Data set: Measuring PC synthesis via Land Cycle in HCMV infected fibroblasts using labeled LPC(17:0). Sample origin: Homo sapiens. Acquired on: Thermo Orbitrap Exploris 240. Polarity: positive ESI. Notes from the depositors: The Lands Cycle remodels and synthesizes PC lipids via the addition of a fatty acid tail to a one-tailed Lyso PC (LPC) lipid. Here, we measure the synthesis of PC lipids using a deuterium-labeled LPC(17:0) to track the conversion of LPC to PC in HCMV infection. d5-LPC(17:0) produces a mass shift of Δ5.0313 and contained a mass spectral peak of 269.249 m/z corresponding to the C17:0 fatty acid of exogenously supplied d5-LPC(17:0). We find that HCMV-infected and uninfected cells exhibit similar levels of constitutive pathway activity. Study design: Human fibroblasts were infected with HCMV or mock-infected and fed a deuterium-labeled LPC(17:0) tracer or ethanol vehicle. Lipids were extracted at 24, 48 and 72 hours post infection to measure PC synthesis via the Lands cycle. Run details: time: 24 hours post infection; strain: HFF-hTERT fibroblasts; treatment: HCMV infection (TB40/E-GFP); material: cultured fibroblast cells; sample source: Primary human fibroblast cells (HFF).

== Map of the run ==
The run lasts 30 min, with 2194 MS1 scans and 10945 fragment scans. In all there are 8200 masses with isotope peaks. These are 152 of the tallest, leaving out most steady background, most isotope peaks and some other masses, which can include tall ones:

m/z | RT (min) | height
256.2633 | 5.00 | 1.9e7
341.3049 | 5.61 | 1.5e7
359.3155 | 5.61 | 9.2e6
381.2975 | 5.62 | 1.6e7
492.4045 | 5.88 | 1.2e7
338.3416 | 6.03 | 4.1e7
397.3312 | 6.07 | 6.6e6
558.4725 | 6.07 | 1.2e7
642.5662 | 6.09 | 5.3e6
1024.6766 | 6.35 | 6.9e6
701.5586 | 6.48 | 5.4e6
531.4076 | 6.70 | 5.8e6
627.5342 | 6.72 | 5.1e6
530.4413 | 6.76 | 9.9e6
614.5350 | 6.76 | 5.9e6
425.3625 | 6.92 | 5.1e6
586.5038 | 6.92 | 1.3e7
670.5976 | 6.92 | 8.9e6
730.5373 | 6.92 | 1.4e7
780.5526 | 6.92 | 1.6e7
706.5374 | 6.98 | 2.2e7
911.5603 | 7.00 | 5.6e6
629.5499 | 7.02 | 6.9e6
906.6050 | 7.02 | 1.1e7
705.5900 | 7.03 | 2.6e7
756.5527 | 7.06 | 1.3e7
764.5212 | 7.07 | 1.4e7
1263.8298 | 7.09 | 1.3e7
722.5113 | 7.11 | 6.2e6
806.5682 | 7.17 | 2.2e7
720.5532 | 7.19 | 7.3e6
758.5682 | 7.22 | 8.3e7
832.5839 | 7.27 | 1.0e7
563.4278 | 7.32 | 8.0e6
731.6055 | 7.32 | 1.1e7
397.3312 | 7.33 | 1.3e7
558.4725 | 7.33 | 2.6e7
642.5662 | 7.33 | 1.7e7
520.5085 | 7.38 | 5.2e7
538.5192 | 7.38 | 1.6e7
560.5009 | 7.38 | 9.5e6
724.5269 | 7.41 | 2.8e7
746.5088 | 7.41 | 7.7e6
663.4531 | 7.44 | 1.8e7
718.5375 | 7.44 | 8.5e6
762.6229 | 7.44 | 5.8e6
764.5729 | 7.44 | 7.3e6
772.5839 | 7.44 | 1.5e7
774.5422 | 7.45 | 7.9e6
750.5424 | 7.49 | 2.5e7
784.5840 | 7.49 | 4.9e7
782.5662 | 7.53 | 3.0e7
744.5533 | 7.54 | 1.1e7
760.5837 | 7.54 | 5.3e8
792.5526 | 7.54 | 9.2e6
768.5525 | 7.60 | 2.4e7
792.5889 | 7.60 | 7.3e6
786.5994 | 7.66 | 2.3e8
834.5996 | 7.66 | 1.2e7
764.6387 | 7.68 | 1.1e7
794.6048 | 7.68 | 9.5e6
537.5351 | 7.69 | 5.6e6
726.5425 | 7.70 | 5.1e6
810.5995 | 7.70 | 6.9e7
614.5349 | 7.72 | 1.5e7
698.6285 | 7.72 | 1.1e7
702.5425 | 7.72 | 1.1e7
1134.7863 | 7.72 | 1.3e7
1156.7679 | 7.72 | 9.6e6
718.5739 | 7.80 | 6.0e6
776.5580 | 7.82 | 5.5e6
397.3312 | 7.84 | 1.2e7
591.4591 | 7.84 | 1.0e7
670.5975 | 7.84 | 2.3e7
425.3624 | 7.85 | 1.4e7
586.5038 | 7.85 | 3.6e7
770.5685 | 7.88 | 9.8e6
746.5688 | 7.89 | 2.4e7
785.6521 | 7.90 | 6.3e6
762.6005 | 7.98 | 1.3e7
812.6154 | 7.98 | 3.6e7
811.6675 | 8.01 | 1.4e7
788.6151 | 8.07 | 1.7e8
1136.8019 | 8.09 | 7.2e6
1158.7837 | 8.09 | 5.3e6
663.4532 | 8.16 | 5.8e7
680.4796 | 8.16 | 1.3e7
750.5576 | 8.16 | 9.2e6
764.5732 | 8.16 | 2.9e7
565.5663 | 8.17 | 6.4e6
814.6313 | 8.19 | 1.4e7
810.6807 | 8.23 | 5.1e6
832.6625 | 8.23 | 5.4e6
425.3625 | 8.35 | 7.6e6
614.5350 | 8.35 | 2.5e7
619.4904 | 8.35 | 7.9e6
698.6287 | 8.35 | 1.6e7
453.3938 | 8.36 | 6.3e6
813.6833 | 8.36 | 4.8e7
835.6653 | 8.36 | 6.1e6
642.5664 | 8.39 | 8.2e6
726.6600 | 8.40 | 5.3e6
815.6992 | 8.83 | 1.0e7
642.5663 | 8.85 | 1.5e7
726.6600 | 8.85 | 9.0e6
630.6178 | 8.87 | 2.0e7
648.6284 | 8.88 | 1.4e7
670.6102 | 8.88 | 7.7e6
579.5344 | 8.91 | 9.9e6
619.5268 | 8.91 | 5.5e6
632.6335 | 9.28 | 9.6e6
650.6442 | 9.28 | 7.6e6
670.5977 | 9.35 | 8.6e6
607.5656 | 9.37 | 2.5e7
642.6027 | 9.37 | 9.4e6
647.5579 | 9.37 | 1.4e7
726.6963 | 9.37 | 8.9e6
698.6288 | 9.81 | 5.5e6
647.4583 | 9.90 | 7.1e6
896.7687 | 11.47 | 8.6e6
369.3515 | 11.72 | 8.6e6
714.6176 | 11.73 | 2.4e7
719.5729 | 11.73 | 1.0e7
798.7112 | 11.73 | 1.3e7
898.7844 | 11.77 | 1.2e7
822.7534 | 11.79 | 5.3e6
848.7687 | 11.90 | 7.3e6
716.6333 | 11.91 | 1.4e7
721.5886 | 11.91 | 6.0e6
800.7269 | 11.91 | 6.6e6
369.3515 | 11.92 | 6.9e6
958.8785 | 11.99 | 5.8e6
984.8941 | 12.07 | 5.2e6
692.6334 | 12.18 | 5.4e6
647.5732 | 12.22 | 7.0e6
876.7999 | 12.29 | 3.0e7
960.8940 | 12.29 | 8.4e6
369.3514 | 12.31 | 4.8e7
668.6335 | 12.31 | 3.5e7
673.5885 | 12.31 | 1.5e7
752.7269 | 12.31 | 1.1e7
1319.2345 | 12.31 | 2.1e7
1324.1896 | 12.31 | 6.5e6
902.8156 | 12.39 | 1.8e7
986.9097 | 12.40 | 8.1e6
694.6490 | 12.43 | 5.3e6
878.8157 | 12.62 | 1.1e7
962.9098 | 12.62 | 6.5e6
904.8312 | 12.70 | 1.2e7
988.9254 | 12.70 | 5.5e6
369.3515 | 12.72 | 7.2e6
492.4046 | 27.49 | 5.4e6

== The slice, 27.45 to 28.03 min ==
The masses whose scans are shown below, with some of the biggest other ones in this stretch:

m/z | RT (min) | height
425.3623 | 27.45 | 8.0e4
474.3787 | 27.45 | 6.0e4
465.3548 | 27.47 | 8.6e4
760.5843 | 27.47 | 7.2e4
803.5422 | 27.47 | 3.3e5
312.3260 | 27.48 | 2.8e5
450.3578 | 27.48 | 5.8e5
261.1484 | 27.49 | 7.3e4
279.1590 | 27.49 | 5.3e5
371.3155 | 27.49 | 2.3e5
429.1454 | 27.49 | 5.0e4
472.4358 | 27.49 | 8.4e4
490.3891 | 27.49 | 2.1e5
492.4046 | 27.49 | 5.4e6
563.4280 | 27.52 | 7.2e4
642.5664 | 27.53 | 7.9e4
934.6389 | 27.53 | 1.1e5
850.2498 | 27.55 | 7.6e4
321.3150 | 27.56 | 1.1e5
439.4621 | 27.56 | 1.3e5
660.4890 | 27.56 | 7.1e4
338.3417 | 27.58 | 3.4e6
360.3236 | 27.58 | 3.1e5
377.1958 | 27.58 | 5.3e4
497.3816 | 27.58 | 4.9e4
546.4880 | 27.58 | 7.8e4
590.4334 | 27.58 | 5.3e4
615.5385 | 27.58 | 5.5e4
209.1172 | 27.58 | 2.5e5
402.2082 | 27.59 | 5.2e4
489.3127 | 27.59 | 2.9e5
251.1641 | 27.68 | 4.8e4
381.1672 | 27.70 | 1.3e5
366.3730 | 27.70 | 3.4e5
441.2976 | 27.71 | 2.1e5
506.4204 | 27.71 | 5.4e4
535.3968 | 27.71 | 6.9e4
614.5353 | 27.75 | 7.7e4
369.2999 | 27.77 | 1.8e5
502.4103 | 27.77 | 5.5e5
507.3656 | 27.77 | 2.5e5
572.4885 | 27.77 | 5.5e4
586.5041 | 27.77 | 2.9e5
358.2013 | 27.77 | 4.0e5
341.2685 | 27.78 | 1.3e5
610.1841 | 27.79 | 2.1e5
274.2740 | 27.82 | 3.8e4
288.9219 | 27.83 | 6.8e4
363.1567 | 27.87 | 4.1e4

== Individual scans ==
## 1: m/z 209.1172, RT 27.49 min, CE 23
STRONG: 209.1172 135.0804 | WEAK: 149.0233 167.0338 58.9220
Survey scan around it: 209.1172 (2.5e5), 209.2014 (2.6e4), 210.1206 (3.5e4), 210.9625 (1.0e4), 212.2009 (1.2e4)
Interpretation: Ion formula C12H17O3+; adduct and structure open.
Candidates for C12H16O3 [M+H]+, with the chance of each:
  ethyl 2-(4-methoxyphenyl)propanoate, CCOC(=O)C(C)c1ccc(OC)cc1, p=0.14
  not listed, p=0.86

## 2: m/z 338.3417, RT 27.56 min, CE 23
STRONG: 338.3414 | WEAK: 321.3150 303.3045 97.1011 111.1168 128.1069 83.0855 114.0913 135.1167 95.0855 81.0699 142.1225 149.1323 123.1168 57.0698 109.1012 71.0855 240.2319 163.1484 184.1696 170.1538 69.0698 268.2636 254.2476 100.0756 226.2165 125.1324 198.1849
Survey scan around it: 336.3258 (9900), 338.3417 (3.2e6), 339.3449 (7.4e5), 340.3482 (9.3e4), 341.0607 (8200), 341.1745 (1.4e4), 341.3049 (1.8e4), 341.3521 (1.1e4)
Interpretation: Ion C22H44NO+, likely [M+H]+ of C22H43NO; structure open. Class: Fatty Acyls.

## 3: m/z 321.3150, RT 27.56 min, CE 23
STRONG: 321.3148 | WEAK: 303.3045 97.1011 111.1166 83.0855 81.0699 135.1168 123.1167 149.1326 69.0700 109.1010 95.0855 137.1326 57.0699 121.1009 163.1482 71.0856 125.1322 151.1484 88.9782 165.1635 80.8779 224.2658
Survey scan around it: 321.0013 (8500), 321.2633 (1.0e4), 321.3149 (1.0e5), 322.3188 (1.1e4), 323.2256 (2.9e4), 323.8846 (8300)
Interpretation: Comes out with scan 2, and the two masses fit one molecule, C22H43NO, as [M+H]+ there and [M+H-NH3]+ here. So this ion is probably C22H41O+.

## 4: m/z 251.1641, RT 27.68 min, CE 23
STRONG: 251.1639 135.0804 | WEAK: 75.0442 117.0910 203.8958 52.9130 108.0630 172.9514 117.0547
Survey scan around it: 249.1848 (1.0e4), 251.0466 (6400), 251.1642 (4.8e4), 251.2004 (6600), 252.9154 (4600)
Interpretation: Ion formula C15H23O3+; adduct and structure open.

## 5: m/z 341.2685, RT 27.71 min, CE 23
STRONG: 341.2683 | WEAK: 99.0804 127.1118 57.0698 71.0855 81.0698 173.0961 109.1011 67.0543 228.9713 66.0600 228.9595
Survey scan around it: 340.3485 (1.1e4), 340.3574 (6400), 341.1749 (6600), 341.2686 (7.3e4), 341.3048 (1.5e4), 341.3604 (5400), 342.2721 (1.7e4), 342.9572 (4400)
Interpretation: Ion formula C20H37O4+; adduct and structure open.

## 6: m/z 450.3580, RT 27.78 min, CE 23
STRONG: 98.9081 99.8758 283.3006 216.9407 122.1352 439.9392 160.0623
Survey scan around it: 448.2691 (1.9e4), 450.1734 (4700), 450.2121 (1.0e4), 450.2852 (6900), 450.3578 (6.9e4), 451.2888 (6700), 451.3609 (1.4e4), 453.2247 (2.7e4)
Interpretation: Best ion formula, uncertain: C27H48NO4+. A better scan would help confirm this. Much of the strong signal is not assigned to this ion.

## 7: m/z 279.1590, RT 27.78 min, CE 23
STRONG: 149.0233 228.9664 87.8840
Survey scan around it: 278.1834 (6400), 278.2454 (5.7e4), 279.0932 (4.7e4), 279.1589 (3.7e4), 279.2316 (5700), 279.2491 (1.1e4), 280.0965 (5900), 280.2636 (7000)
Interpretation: Ion C16H23O4+, likely [M+H]+ of C16H22O4; structure open. The spectrum may be mixed.
Candidates for C16H22O4 [M+H]+, with the chance of each:
  Dibutyl phthalate, CCCCOC(=O)c1ccccc1C(=O)OCCCC, p=0.30
  Diisobutyl phthalate, CC(C)COC(=O)c1ccccc1C(=O)OCC(C)C, p=0.05
  Octyl hydrogen phthalate, CCCCCCCCOC(=O)c1ccccc1C(=O)O, p=0.04
  not listed, p=0.61

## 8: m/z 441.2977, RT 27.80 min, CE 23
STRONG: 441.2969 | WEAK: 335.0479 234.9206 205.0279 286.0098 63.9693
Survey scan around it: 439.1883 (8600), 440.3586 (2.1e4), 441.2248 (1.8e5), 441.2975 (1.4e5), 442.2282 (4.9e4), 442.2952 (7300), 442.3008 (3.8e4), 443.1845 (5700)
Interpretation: Best ion formula, uncertain: C26H42NaO4+. Another ion of the same compound would help confirm this. The spectrum may be mixed.

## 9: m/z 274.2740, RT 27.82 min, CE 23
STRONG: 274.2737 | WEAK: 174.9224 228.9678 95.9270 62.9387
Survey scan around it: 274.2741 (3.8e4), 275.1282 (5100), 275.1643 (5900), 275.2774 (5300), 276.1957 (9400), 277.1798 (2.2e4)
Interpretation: Best ion formula, uncertain: C16H36NO2+.

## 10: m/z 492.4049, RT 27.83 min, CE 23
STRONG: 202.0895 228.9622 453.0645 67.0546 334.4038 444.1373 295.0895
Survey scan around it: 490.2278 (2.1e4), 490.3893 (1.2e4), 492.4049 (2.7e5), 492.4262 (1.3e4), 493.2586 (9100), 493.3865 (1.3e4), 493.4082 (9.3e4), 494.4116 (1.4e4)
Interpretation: Best ion formula, uncertain: C30H54NO4+. A better scan would help confirm this. Much of the strong signal is not assigned to this ion.

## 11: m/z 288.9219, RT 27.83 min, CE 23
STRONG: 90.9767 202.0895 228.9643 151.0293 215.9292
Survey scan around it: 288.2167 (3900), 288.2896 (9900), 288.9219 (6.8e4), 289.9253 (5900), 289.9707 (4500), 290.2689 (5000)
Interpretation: Reads as inorganic or metal-containing ion. A better scan would help confirm this.

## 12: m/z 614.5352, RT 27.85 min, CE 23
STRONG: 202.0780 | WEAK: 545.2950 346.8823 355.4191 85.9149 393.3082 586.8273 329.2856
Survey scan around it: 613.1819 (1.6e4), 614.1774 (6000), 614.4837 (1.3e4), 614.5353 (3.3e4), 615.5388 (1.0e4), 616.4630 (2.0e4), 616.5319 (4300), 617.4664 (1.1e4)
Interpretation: Best ion formula, uncertain: C36H72NO6+. A better scan would help confirm this.

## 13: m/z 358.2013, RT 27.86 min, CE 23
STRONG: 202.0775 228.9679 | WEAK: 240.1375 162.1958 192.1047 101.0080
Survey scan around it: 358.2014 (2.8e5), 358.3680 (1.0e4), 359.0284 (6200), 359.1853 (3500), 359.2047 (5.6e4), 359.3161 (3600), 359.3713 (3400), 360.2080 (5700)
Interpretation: Ion formula C21H28NO4+; adduct and structure open. A better scan would help confirm this. Much of the strong signal is not assigned to this ion.

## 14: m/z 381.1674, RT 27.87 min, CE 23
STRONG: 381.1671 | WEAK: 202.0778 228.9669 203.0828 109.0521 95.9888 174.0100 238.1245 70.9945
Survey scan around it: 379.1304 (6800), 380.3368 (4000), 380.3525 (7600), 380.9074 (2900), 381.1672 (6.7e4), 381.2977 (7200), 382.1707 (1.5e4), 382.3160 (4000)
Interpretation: Best ion formula, uncertain: C21H26NaO5+. Another ion of the same compound would help confirm this.

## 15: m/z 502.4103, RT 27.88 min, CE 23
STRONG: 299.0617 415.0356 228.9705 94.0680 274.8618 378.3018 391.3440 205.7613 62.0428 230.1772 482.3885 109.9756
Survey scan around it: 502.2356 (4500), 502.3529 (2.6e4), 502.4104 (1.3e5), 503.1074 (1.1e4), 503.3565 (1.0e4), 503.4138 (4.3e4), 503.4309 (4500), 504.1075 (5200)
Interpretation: Reads as siloxane background ion. A better scan would help confirm this.

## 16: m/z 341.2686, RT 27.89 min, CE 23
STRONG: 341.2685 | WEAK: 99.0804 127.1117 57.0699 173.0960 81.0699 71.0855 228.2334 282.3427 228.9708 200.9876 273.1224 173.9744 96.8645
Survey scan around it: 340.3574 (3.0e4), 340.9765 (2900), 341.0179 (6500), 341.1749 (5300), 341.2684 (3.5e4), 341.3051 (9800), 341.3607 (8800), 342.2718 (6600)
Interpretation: Ion formula C20H37O4+; adduct and structure open.

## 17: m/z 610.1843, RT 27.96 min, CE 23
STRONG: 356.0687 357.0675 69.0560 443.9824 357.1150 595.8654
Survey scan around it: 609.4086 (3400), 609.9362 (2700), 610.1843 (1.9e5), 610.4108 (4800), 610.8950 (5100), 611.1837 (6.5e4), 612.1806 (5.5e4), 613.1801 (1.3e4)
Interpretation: Reads as siloxane background ion. A better scan would help confirm this.

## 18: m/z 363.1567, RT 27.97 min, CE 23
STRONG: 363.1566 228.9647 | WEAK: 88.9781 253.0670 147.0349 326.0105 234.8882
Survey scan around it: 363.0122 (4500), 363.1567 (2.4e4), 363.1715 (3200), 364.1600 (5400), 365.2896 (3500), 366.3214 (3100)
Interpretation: Best ion formula, uncertain: C21H24NaO4+. Another ion of the same compound would help confirm this. Much of the strong signal is not assigned to this ion.

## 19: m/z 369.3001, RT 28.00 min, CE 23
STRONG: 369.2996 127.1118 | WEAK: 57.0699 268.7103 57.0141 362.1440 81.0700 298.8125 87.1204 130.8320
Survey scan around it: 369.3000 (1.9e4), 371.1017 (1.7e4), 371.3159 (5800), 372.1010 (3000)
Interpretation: Best ion formula, uncertain: C22H41O4+. A better scan would help confirm this.
Candidates for C22H40O4 [M+H]+, with the chance of each:
  (3-octanoyloxycyclohexyl) octanoate, CCCCCCCC(=O)OC1CCCC(OC(=O)CCCCCCC)C1, p=0.14
  [2-(2-propylpentanoyloxy)cyclohexyl] 2-propylpentanoate, CCCC(CCC)C(=O)OC1CCCCC1OC(=O)C(CCC)CCC, p=0.04
  [3-(2-methylheptanoyloxy)cyclohexyl] 2-methylheptanoate, CCCCCC(C)C(=O)OC1CCCC(OC(=O)C(C)CCCCC)C1, p=0.04
  [2-(2-ethylhexanoyloxy)cyclohexyl] 2-ethylhexanoate, CCCCC(CC)C(=O)OC1CCCCC1OC(=O)C(CC)CCCC, p=0.03
  [2-(2-methylheptanoyloxy)cyclohexyl] 2-methylheptanoate, CCCCCC(C)C(=O)OC1CCCCC1OC(=O)C(C)CCCCC, p=0.03
  not listed, p=0.72

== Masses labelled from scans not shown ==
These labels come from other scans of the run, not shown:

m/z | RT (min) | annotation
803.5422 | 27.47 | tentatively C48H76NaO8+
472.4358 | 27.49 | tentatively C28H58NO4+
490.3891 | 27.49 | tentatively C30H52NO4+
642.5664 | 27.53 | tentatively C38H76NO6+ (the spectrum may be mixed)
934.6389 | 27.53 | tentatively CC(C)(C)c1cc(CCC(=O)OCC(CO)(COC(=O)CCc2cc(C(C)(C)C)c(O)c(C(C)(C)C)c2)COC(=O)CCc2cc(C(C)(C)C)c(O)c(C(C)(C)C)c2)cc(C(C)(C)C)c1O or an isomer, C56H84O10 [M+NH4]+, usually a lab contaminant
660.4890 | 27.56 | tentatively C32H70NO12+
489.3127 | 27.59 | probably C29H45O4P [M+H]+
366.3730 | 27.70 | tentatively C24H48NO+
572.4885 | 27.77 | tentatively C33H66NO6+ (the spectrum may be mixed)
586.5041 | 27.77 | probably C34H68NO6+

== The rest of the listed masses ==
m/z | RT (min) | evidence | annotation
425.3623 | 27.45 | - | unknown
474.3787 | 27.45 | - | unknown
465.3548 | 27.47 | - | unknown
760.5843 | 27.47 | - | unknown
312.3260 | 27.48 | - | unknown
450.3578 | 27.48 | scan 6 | tentatively C27H48NO4+ (the spectrum may be mixed)
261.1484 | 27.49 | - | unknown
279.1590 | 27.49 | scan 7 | probably C16H22O4 [M+H]+ (the spectrum may be mixed)
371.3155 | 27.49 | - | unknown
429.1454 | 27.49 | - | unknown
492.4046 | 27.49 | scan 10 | tentatively C30H54NO4+ (the spectrum may be mixed)
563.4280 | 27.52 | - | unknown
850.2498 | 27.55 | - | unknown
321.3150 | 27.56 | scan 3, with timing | probably [M+H-NH3]+ of the molecule that gives 338.3417 (C22H43NO)
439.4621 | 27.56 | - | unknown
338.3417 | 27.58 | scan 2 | probably C22H43NO [M+H]+
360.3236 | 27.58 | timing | probably [M+Na]+ of the molecule that gives 338.3417 (C22H43NO)
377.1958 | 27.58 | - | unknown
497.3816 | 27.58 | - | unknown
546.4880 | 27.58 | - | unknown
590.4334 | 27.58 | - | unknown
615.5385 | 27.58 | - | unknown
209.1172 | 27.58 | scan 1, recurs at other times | C12H17O3+ (perhaps background, or a peak's tail)
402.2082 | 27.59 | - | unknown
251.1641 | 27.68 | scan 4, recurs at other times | C15H23O3+ (perhaps background, or a peak's tail)
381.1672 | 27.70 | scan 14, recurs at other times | tentatively C21H26NaO5+ (perhaps background, or a peak's tail)
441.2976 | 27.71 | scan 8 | tentatively C26H42NaO4+ (the spectrum may be mixed)
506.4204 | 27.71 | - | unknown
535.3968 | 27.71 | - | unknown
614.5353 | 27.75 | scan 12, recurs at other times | tentatively C36H72NO6+ (perhaps background, or a peak's tail)
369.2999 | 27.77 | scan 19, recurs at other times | tentatively C22H41O4+ (perhaps background, or a peak's tail)
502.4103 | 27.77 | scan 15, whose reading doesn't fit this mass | unknown
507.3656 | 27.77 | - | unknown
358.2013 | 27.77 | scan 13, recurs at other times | probably C21H28NO4+ (the spectrum may be mixed) (perhaps background, or a peak's tail)
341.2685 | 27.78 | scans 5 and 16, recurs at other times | C20H37O4+ (perhaps background, or a peak's tail)
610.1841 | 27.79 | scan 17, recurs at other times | probably a siloxane background ion (perhaps background, or a peak's tail)
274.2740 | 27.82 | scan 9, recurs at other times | tentatively C16H36NO2+ (perhaps background, or a peak's tail)
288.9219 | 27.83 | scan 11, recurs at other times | probably an inorganic or metal-containing ion (perhaps background, or a peak's tail)
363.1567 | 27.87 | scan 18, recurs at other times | tentatively C21H24NaO4+ (the spectrum may be mixed) (perhaps background, or a peak's tail)

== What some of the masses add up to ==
- At 27.58 min, 3 masses probably come from one molecule, C22H43NO: 338.3417 [M+H]+, 360.3236 [M+Na]+ and 321.3150 [M+H-NH3]+.